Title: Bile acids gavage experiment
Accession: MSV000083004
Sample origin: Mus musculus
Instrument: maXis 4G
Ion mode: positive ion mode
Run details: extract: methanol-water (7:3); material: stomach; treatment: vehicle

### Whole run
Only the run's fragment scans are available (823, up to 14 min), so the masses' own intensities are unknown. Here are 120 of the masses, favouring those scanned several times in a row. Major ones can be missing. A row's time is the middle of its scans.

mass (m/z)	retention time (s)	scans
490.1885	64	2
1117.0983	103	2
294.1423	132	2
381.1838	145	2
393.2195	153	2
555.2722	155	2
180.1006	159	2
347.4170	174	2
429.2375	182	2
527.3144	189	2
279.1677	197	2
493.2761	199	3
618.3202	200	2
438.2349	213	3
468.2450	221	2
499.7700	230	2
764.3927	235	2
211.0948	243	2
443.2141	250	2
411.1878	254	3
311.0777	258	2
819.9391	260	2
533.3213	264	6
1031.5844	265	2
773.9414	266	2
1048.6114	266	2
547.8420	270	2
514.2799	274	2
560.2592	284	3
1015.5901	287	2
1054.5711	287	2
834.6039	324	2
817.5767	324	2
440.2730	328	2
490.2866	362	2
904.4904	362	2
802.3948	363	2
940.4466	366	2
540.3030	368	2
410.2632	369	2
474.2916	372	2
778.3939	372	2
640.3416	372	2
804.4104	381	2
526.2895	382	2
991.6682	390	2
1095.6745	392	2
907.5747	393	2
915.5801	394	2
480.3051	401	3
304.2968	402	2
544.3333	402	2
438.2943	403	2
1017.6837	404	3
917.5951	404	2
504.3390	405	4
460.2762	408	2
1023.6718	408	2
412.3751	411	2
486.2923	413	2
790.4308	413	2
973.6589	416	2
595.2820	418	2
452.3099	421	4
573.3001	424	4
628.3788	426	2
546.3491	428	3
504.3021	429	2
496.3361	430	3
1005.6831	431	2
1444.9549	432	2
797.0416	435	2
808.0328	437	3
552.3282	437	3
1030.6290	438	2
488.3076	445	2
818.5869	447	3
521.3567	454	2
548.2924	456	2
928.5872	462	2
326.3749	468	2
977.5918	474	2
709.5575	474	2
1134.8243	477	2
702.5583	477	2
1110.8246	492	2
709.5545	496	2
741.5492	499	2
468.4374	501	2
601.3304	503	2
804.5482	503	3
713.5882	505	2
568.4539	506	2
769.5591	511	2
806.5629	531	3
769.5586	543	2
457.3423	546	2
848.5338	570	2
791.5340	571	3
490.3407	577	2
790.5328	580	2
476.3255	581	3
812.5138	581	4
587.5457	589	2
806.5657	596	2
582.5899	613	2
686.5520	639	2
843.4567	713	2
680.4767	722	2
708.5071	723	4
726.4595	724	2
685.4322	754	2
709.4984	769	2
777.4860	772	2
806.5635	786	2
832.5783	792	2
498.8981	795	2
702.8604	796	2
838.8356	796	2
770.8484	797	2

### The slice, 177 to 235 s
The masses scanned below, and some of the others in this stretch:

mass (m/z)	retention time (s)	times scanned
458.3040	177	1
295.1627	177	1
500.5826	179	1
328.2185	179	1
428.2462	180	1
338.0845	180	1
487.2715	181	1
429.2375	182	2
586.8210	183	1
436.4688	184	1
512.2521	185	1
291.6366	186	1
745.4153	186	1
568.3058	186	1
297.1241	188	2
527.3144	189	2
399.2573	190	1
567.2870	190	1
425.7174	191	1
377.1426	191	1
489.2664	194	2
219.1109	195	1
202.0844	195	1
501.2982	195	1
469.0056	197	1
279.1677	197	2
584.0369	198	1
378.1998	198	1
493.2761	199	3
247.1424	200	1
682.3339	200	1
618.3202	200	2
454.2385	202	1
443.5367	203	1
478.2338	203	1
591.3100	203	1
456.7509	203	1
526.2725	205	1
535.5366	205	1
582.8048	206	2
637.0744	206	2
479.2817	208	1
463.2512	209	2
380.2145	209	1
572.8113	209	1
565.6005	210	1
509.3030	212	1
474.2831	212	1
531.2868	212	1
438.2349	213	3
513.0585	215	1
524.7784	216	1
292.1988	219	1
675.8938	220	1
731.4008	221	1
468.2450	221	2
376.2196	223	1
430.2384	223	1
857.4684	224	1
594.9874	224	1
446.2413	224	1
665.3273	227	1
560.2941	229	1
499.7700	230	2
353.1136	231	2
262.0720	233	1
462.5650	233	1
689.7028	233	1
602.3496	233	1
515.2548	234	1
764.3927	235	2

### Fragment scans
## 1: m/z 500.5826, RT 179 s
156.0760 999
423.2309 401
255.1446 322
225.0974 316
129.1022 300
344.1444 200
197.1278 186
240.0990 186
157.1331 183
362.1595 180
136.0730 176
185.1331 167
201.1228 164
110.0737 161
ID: Fragments with one fitting formula: 129.1022 C6H13N2O+. No confident formula. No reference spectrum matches.

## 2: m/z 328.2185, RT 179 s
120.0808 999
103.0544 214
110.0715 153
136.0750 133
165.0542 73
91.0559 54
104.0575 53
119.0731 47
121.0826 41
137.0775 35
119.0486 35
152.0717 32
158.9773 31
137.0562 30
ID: Fragments with one fitting formula: 120.0808 C8H10N+, 110.0715 C5H8N3+, 103.0544 C8H7+. No confident formula. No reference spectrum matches.

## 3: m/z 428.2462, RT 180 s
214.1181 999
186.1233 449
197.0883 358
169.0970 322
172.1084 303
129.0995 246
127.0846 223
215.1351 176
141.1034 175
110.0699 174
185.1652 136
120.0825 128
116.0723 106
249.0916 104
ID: Ion formula probably C19H34N5O6+. Confidence 0.52.
Assigned peaks: 141.1034 C7H13N2O+; 169.0970 C8H13N2O2+; 172.1084 C7H14N3O2+; 185.1652 C10H21N2O+; 186.1233 C8H16N3O2+; 197.0883 C4H13N4O5+; 214.1181 C9H16N3O3+

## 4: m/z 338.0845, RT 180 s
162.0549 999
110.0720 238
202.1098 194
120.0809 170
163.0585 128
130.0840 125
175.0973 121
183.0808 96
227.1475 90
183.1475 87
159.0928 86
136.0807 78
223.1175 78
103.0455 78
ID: Ion formula probably C15H16NO8+. Confidence 0.79.
Assigned peaks: 120.0809 C8H10N+; 162.0549 C9H8NO2+ loss of C6H8O6; 183.0808 C13H11O+ loss of C2H5NO7

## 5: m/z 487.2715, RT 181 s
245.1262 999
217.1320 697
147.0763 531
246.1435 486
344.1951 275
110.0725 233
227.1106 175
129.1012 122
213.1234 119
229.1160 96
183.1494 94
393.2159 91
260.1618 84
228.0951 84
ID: Fragments with one fitting formula: 147.0763 C5H11N2O3+. No confident formula. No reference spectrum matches.

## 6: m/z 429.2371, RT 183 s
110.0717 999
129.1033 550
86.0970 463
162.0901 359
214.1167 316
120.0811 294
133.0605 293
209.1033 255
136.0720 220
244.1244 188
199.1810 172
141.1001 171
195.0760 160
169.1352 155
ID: Fragments with one fitting formula: 120.0811 C8H10N+, 86.0970 C5H12N+. No confident formula. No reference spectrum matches.

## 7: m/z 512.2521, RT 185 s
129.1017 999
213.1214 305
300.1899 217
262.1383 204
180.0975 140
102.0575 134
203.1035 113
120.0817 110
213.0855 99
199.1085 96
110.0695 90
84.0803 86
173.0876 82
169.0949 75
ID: Fragments with one fitting formula: 84.0803 C5H10N+. No confident formula. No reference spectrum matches.

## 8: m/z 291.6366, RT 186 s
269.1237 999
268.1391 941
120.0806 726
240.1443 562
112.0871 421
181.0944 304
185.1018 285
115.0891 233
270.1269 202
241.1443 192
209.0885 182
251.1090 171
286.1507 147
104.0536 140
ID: No confident formula. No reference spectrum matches.

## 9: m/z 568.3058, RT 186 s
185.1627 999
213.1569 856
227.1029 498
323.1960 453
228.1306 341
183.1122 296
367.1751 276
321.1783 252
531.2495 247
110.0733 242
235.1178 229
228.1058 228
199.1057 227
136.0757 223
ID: Fragments with one fitting formula: 136.0757 C8H10NO+. No confident formula. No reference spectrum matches.

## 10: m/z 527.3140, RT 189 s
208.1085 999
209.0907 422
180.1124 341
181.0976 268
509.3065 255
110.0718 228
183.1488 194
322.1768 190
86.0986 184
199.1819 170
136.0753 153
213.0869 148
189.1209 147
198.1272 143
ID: Ion formula probably C24H43N6O7+. Confidence 0.52.
Assigned peaks: 110.0718 C5H8N3+; 136.0753 C8H10NO+; 181.0976 C9H13N2O2+; 183.1488 C10H19N2O+; 198.1272 C14H16N+; 208.1085 C10H14N3O2+; 209.0907 C8H11N5O2+•; 213.0869 C9H13N2O4+; 322.1768 C16H24N3O4+; 509.3065 C24H41N6O6+ loss of H2O

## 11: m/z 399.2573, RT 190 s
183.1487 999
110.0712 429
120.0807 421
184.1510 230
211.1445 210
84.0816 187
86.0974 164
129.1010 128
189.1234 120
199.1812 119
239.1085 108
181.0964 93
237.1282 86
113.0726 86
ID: Likely formula C19H34N4O5 ([M+H]+, ion C19H35N4O5+). Confidence 0.85. Class: Polypeptides. A better scan would help confirm this.
Assigned peaks: 84.0816 C5H10N+; 86.0974 C5H12N+; 110.0712 C5H8N3+; 120.0807 C8H10N+; 181.0964 C9H13N2O2+; 183.1487 C10H19N2O+; 189.1234 C8H17N2O3+; 199.1812 C11H23N2O+; 211.1445 C11H19N2O2+ loss of C8H16N2O3; 237.1282 C17H17O+

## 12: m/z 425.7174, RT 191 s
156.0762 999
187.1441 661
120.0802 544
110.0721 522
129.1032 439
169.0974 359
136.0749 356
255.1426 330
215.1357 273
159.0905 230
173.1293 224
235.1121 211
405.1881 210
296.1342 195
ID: Fragments with one fitting formula: 169.0974 C8H13N2O2+, 156.0762 C6H10N3O2+, 120.0802 C8H10N+. No confident formula. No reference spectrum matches.

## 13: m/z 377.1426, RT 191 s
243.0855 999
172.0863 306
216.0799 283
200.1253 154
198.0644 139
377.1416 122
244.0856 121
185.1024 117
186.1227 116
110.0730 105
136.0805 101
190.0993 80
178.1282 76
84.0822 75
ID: [M+H]+ of C17H20N4O6; best candidate, uncertain: Riboflavin, Cc1cc2nc3c(=O)[nH]c(=O)nc-3n(CC(O)C(O)C(O)CO)c2cc1C. Confidence 0.58.
Possible structures for C17H20N4O6 [M+H]+ (probability): Riboflavin, Cc1cc2nc3c(=O)[nH]c(=O)nc-3n(CC(O)C(O)C(O)CO)c2cc1C 0.58; Cc1ccc2c(nc3c(=O)[nH]c(=O)nc-3n2CC(O)C(O)C(O)CO)c1C 0.07; other 0.35
Assigned peaks: 172.0863 C10H10N3+; 198.0644 C8H10N2O4+•; 243.0855 C9H13N3O5+•; 377.1416 C17H21N4O6+ precursor

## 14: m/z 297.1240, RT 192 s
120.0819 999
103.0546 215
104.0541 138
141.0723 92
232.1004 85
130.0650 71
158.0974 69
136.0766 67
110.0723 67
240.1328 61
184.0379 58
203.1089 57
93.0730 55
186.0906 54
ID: Ion formula probably C14H21N2O3S+.

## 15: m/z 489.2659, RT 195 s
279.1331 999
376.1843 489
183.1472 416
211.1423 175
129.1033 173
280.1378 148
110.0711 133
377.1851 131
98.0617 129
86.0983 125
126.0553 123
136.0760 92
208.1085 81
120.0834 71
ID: Ion formula probably C25H37N4O6+. A better scan would help confirm this.

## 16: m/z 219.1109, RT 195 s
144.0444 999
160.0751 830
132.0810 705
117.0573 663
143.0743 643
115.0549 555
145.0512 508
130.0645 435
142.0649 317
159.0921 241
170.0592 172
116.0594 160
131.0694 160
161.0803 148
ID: Likely formula C12H14N2O2 ([M+H]+, ion C12H15N2O2+). Confidence 0.88.
Assigned peaks: 115.0549 C9H7+ loss of C3H8N2O2; 117.0573 C8H7N+•; 130.0645 C9H8N+ loss of C3H7NO2; 132.0810 C9H10N+ loss of C3H5NO2; 142.0649 C10H8N+ loss of C2H7NO2; 144.0444 C9H6NO+ loss of C3H9NO; 159.0921 C10H11N2+ loss of C2H4O2; 160.0751 C10H10NO+ loss of C2H5NO

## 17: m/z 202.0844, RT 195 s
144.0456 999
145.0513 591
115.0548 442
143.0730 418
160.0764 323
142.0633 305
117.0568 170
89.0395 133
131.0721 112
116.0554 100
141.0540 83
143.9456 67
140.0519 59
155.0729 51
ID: The ion is C12H12NO2+. This ion alone may not settle the call.

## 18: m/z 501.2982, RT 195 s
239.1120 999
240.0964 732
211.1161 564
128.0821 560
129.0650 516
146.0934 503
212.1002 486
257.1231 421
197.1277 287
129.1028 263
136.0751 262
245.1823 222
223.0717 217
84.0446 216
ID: Likely formula C22H40N6O7 ([M+H]+, ion C22H41N6O7+). Confidence 0.86.
Assigned peaks: 84.0446 C4H6NO+; 128.0821 C5H10N3O+; 129.1028 C6H13N2O+; 136.0751 C8H10NO+; 146.0934 C5H12N3O2+; 223.0717 C10H11N2O4+; 239.1120 C9H19O7+

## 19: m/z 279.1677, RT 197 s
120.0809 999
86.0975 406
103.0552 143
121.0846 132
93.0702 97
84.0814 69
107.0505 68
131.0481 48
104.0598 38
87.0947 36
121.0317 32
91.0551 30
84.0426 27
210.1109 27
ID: Tentatively H-Leu-Phe-OH, CC(C)CC(N)C(=O)NC(Cc1ccccc1)C(=O)O or a related isomer (C15H22N2O3, [M+H]+). Confidence 0.55. Class: Carboxylic acids and derivatives. A better scan would help confirm this.
Possible structures for C15H22N2O3 [M+H]+ (probability): H-Phe-Leu-OH, CC(C)CC(NC(=O)C(N)Cc1ccccc1)C(=O)O 0.04; H-Leu-Phe-OH, CC(C)CC(N)C(=O)NC(Cc1ccccc1)C(=O)O 0.04; Phenylalanylisoleucine, CCC(C)C(NC(=O)C(N)Cc1ccccc1)C(=O)O 0.03; other 0.89
Assigned peaks: 84.0814 C5H10N+ loss of C10H13NO3; 86.0975 C5H12N+ loss of C10H11NO3; 93.0702 C7H9+ loss of C8H14N2O3; 103.0552 C8H7+ loss of C7H16N2O3; 120.0809 C8H10N+ loss of C7H13NO3

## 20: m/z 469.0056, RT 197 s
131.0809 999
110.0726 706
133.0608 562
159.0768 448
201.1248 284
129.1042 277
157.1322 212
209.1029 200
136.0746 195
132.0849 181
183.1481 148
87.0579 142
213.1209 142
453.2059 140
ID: Fragments with one fitting formula: 159.0768 C6H11N2O3+. No confident formula. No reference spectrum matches.

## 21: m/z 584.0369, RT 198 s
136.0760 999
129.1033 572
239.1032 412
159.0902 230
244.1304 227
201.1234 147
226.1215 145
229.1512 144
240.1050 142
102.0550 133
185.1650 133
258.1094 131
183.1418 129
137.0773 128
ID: Fragments with one fitting formula: 136.0760 C8H10NO+, 102.0550 C4H8NO2+. No confident formula. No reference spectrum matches.

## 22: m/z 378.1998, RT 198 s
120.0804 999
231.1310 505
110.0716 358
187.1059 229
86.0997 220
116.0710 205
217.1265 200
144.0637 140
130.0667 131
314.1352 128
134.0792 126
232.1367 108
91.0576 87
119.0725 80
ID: Likely formula C19H27N3O5 ([M+H]+, ion C19H28N3O5+).

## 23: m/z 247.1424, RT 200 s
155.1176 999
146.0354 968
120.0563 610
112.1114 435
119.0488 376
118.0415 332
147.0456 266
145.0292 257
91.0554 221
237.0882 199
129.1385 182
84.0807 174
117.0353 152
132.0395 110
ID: Ion formula probably C14H19N2O2+. A better scan would help confirm this. Confidence 0.81.
Assigned peaks: 84.0807 C5H10N+ loss of C9H9NO2; 112.1114 C7H14N+ loss of C7H5NO2; 118.0415 C8H6O+•; 119.0488 C8H7O+ loss of C6H12N2O; 120.0563 C8H8O+•; 145.0292 C9H5O2+ loss of C5H14N2; 146.0354 C9H6O2+•; 155.1176 C8H15N2O+ loss of C6H4O

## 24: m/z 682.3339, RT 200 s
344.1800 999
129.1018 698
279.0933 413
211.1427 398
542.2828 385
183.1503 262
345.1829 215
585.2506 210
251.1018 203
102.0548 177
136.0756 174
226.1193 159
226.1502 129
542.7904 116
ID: Fragments with one fitting formula: 136.0756 C8H10NO+, 102.0548 C4H8NO2+. No confident formula. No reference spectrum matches.

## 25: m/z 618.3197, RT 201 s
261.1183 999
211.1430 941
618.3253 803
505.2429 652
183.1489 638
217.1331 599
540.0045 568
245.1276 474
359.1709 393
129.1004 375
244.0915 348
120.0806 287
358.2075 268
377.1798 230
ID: Likely formula C29H43N7O8 ([M+H]+, ion C29H44N7O8+). Confidence 0.91. Class: Polypeptides. A better scan would help confirm this.
Possible structures for C29H43N7O8 [M+H]+ (probability): CCC(C)C(N)C(=O)N1CCCC1C(=O)NC(Cc1ccccc1)C(=O)NC(CC(N)=O)C(=O)NC(CCC(N)=O)C(=O)O (in silico) 0.10; other 0.90
Assigned peaks: 120.0806 C8H10N+; 183.1489 C10H19N2O+; 211.1430 C9H17N5O+•; 217.1331 C13H17N2O+; 244.0915 C7H12N6O4+•; 245.1276 C12H15N5O+•; 261.1183 C7H15N7O4+•; 358.2075 C15H28N5O5+; 618.3253 C29H44N7O8+ precursor

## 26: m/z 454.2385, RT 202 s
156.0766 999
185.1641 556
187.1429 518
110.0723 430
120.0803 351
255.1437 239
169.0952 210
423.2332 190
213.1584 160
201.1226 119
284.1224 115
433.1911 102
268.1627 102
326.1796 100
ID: Fragments with one fitting formula: 156.0766 C6H10N3O2+, 120.0803 C8H10N+. No confident formula. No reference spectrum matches.

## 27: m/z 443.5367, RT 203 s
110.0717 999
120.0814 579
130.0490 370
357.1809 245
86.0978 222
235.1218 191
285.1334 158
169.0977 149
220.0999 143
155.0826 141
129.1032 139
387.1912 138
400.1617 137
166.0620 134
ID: Fragments with one fitting formula: 169.0977 C8H13N2O2+, 120.0814 C8H10N+. No confident formula. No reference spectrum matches.

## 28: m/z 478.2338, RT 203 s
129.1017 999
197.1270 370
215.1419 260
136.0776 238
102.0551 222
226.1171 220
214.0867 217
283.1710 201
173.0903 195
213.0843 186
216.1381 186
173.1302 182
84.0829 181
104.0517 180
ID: Fragments with one fitting formula: 102.0551 C4H8NO2+. No confident formula. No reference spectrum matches.

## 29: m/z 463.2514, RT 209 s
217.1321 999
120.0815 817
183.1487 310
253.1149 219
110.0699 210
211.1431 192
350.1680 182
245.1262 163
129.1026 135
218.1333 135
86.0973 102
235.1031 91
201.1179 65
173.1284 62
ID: Likely formula C23H34N4O6 ([M+H]+, ion C23H35N4O6+). Confidence 0.96.
Possible structures for C23H34N4O6 [M+H]+ (probability): CC(C)CC(N)C(=O)N1CCCC1C(=O)NC(Cc1ccccc1)C(=O)NC(CO)C(=O)O (in silico) 0.11; CCC(C)C(N)C(=O)N1CCCC1C(=O)NC(Cc1ccccc1)C(=O)NC(CO)C(=O)O (in silico) 0.07; CCC(C)C(NC(=O)C1CCCN1C(=O)C(N)Cc1ccccc1)C(=O)NC(CO)C(=O)O 0.03; other 0.79
Assigned peaks: 86.0973 C5H12N+; 120.0815 C8H10N+; 129.1026 C6H13N2O+; 173.1284 C8H17N2O2+; 183.1487 C10H19N2O+; 235.1031 C7H15N4O5+; 253.1149 C7H17N4O6+

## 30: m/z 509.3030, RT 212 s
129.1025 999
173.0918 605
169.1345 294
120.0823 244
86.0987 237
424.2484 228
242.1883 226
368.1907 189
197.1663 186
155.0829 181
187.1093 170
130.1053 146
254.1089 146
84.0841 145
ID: Fragments with one fitting formula: 173.0918 C7H13N2O3+, 129.1025 C6H13N2O+. No confident formula. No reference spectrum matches.

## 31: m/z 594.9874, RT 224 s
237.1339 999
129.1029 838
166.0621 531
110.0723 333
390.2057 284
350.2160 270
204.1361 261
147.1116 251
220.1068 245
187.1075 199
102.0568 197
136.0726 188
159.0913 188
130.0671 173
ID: Fragments with one fitting formula: 159.0913 C10H11N2+, 129.1029 C6H13N2O+. No confident formula. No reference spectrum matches.

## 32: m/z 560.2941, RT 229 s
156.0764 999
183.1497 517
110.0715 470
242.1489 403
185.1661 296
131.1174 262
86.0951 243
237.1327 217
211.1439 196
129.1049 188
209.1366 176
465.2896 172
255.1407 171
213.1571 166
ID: Fragments with one fitting formula: 156.0764 C6H10N3O2+, 110.0715 C5H8N3+. No confident formula. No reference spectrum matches.

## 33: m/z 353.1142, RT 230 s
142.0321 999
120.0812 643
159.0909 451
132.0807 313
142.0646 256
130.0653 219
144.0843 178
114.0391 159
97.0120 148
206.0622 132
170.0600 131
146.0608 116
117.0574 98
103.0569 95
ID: Likely formula C16H20N2O5S ([M+H]+, ion C16H21N2O5S+). A better scan would help confirm this. Confidence 0.82.
Assigned peaks: 103.0569 C5H11S+; 120.0812 C8H10N+; 130.0653 C9H8N+; 132.0807 C9H10N+; 142.0321 C6H8NOS+; 142.0646 C10H8N+; 144.0843 C7H14NS+; 146.0608 C9H8NO+; 159.0909 C10H11N2+ loss of C6H10O5S; 170.0600 C11H8NO+ loss of C5H13NO4S

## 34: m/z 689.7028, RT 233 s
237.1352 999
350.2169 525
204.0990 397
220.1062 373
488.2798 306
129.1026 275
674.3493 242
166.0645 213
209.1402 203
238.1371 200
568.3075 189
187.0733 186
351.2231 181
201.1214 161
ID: Fragments with one fitting formula: 129.1026 C6H13N2O+. No confident formula. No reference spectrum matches.

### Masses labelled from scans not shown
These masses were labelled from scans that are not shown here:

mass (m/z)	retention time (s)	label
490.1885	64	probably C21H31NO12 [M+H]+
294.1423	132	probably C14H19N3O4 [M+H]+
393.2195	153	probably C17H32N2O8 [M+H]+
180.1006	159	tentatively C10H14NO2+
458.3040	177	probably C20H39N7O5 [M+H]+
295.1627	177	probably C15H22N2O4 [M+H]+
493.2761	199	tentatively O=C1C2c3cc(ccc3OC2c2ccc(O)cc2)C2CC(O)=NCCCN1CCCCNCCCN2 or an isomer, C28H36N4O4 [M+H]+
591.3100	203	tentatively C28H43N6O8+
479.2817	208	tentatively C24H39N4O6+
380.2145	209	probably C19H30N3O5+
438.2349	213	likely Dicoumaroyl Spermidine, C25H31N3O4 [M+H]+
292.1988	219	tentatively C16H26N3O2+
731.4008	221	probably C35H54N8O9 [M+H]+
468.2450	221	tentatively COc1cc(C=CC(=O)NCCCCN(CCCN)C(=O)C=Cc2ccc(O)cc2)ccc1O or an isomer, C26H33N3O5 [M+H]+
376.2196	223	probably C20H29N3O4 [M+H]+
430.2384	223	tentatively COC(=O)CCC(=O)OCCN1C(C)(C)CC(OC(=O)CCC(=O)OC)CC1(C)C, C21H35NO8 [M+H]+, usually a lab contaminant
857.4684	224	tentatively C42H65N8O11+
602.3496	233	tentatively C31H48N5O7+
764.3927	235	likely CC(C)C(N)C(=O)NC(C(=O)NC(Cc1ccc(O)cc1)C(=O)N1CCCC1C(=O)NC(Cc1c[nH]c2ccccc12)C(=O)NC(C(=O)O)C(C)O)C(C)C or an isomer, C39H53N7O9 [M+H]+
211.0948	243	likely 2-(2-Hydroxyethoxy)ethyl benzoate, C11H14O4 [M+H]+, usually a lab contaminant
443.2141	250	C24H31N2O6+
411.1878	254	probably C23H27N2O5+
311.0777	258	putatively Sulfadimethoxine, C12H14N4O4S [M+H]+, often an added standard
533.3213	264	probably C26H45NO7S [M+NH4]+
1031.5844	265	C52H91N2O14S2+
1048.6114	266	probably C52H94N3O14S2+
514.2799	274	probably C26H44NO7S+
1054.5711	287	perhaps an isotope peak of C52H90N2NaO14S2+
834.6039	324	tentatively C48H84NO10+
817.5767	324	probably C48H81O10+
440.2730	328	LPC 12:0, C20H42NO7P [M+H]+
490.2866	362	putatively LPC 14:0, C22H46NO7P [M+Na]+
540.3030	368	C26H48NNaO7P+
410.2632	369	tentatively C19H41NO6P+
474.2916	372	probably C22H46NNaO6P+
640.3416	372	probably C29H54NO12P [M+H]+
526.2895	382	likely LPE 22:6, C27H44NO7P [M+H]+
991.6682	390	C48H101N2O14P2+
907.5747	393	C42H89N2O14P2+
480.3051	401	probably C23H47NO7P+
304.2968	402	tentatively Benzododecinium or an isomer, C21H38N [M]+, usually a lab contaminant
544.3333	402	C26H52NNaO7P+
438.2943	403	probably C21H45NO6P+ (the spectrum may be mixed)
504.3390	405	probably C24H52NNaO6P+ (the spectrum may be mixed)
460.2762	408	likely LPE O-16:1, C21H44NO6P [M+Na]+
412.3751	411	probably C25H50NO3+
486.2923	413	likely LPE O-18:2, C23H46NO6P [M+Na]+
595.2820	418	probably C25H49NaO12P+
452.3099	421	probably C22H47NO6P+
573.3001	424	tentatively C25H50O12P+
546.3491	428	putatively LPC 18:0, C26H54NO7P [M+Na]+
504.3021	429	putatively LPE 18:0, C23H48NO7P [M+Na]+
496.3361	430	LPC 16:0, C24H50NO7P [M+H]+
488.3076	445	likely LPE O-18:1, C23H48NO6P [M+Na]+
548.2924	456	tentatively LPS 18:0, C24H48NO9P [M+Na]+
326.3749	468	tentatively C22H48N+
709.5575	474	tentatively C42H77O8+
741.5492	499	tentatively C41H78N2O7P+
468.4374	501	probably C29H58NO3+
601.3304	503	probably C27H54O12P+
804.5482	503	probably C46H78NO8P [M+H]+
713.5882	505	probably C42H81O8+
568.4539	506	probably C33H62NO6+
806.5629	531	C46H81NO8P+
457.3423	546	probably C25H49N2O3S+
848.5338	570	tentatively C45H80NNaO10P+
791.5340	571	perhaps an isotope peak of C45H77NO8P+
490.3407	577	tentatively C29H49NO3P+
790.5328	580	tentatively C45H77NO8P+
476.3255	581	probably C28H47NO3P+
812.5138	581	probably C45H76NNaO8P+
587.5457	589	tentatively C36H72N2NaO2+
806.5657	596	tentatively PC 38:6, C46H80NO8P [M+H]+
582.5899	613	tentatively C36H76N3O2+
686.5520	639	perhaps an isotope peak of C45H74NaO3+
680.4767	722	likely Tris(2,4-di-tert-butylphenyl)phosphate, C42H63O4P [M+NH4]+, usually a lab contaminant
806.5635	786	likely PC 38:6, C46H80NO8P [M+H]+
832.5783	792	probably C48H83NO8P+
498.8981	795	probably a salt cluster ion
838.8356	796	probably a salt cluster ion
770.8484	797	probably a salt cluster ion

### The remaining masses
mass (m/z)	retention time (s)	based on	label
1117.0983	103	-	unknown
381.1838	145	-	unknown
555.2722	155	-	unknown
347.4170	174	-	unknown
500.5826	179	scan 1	unknown
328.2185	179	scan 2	unknown
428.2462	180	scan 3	tentatively C19H34N5O6+
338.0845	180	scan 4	tentatively C15H16NO8+
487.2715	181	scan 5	unknown
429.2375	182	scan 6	unknown
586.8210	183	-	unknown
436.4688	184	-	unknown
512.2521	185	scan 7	unknown
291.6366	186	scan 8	unknown
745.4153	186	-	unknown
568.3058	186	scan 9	unknown
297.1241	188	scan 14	tentatively C14H21N2O3S+
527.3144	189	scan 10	tentatively C24H43N6O7+
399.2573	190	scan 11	probably C19H34N4O5 [M+H]+
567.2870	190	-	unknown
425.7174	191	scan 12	unknown
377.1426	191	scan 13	tentatively Riboflavin, C17H20N4O6 [M+H]+
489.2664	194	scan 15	tentatively C25H37N4O6+
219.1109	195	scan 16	probably C12H14N2O2 [M+H]+
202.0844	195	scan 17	probably C12H12NO2+
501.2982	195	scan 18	probably C22H40N6O7 [M+H]+
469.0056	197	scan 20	unknown
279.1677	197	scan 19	tentatively H-Leu-Phe-OH or an isomer, C15H22N2O3 [M+H]+
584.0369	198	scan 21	unknown
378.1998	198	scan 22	probably C19H27N3O5 [M+H]+
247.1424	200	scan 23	tentatively C14H19N2O2+
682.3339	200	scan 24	unknown
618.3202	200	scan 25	probably C29H43N7O8 [M+H]+
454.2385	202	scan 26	unknown
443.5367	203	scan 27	unknown
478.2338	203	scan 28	unknown
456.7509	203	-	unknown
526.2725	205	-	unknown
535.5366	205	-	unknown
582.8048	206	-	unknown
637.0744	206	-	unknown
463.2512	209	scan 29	probably C23H34N4O6 [M+H]+
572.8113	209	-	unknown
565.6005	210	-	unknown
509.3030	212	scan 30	unknown
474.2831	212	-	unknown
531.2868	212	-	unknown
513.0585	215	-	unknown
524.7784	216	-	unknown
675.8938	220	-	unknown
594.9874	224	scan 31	unknown
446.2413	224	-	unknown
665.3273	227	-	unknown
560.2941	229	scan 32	unknown
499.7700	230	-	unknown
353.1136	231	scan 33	probably C16H20N2O5S [M+H]+
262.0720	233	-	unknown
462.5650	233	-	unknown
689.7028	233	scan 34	unknown
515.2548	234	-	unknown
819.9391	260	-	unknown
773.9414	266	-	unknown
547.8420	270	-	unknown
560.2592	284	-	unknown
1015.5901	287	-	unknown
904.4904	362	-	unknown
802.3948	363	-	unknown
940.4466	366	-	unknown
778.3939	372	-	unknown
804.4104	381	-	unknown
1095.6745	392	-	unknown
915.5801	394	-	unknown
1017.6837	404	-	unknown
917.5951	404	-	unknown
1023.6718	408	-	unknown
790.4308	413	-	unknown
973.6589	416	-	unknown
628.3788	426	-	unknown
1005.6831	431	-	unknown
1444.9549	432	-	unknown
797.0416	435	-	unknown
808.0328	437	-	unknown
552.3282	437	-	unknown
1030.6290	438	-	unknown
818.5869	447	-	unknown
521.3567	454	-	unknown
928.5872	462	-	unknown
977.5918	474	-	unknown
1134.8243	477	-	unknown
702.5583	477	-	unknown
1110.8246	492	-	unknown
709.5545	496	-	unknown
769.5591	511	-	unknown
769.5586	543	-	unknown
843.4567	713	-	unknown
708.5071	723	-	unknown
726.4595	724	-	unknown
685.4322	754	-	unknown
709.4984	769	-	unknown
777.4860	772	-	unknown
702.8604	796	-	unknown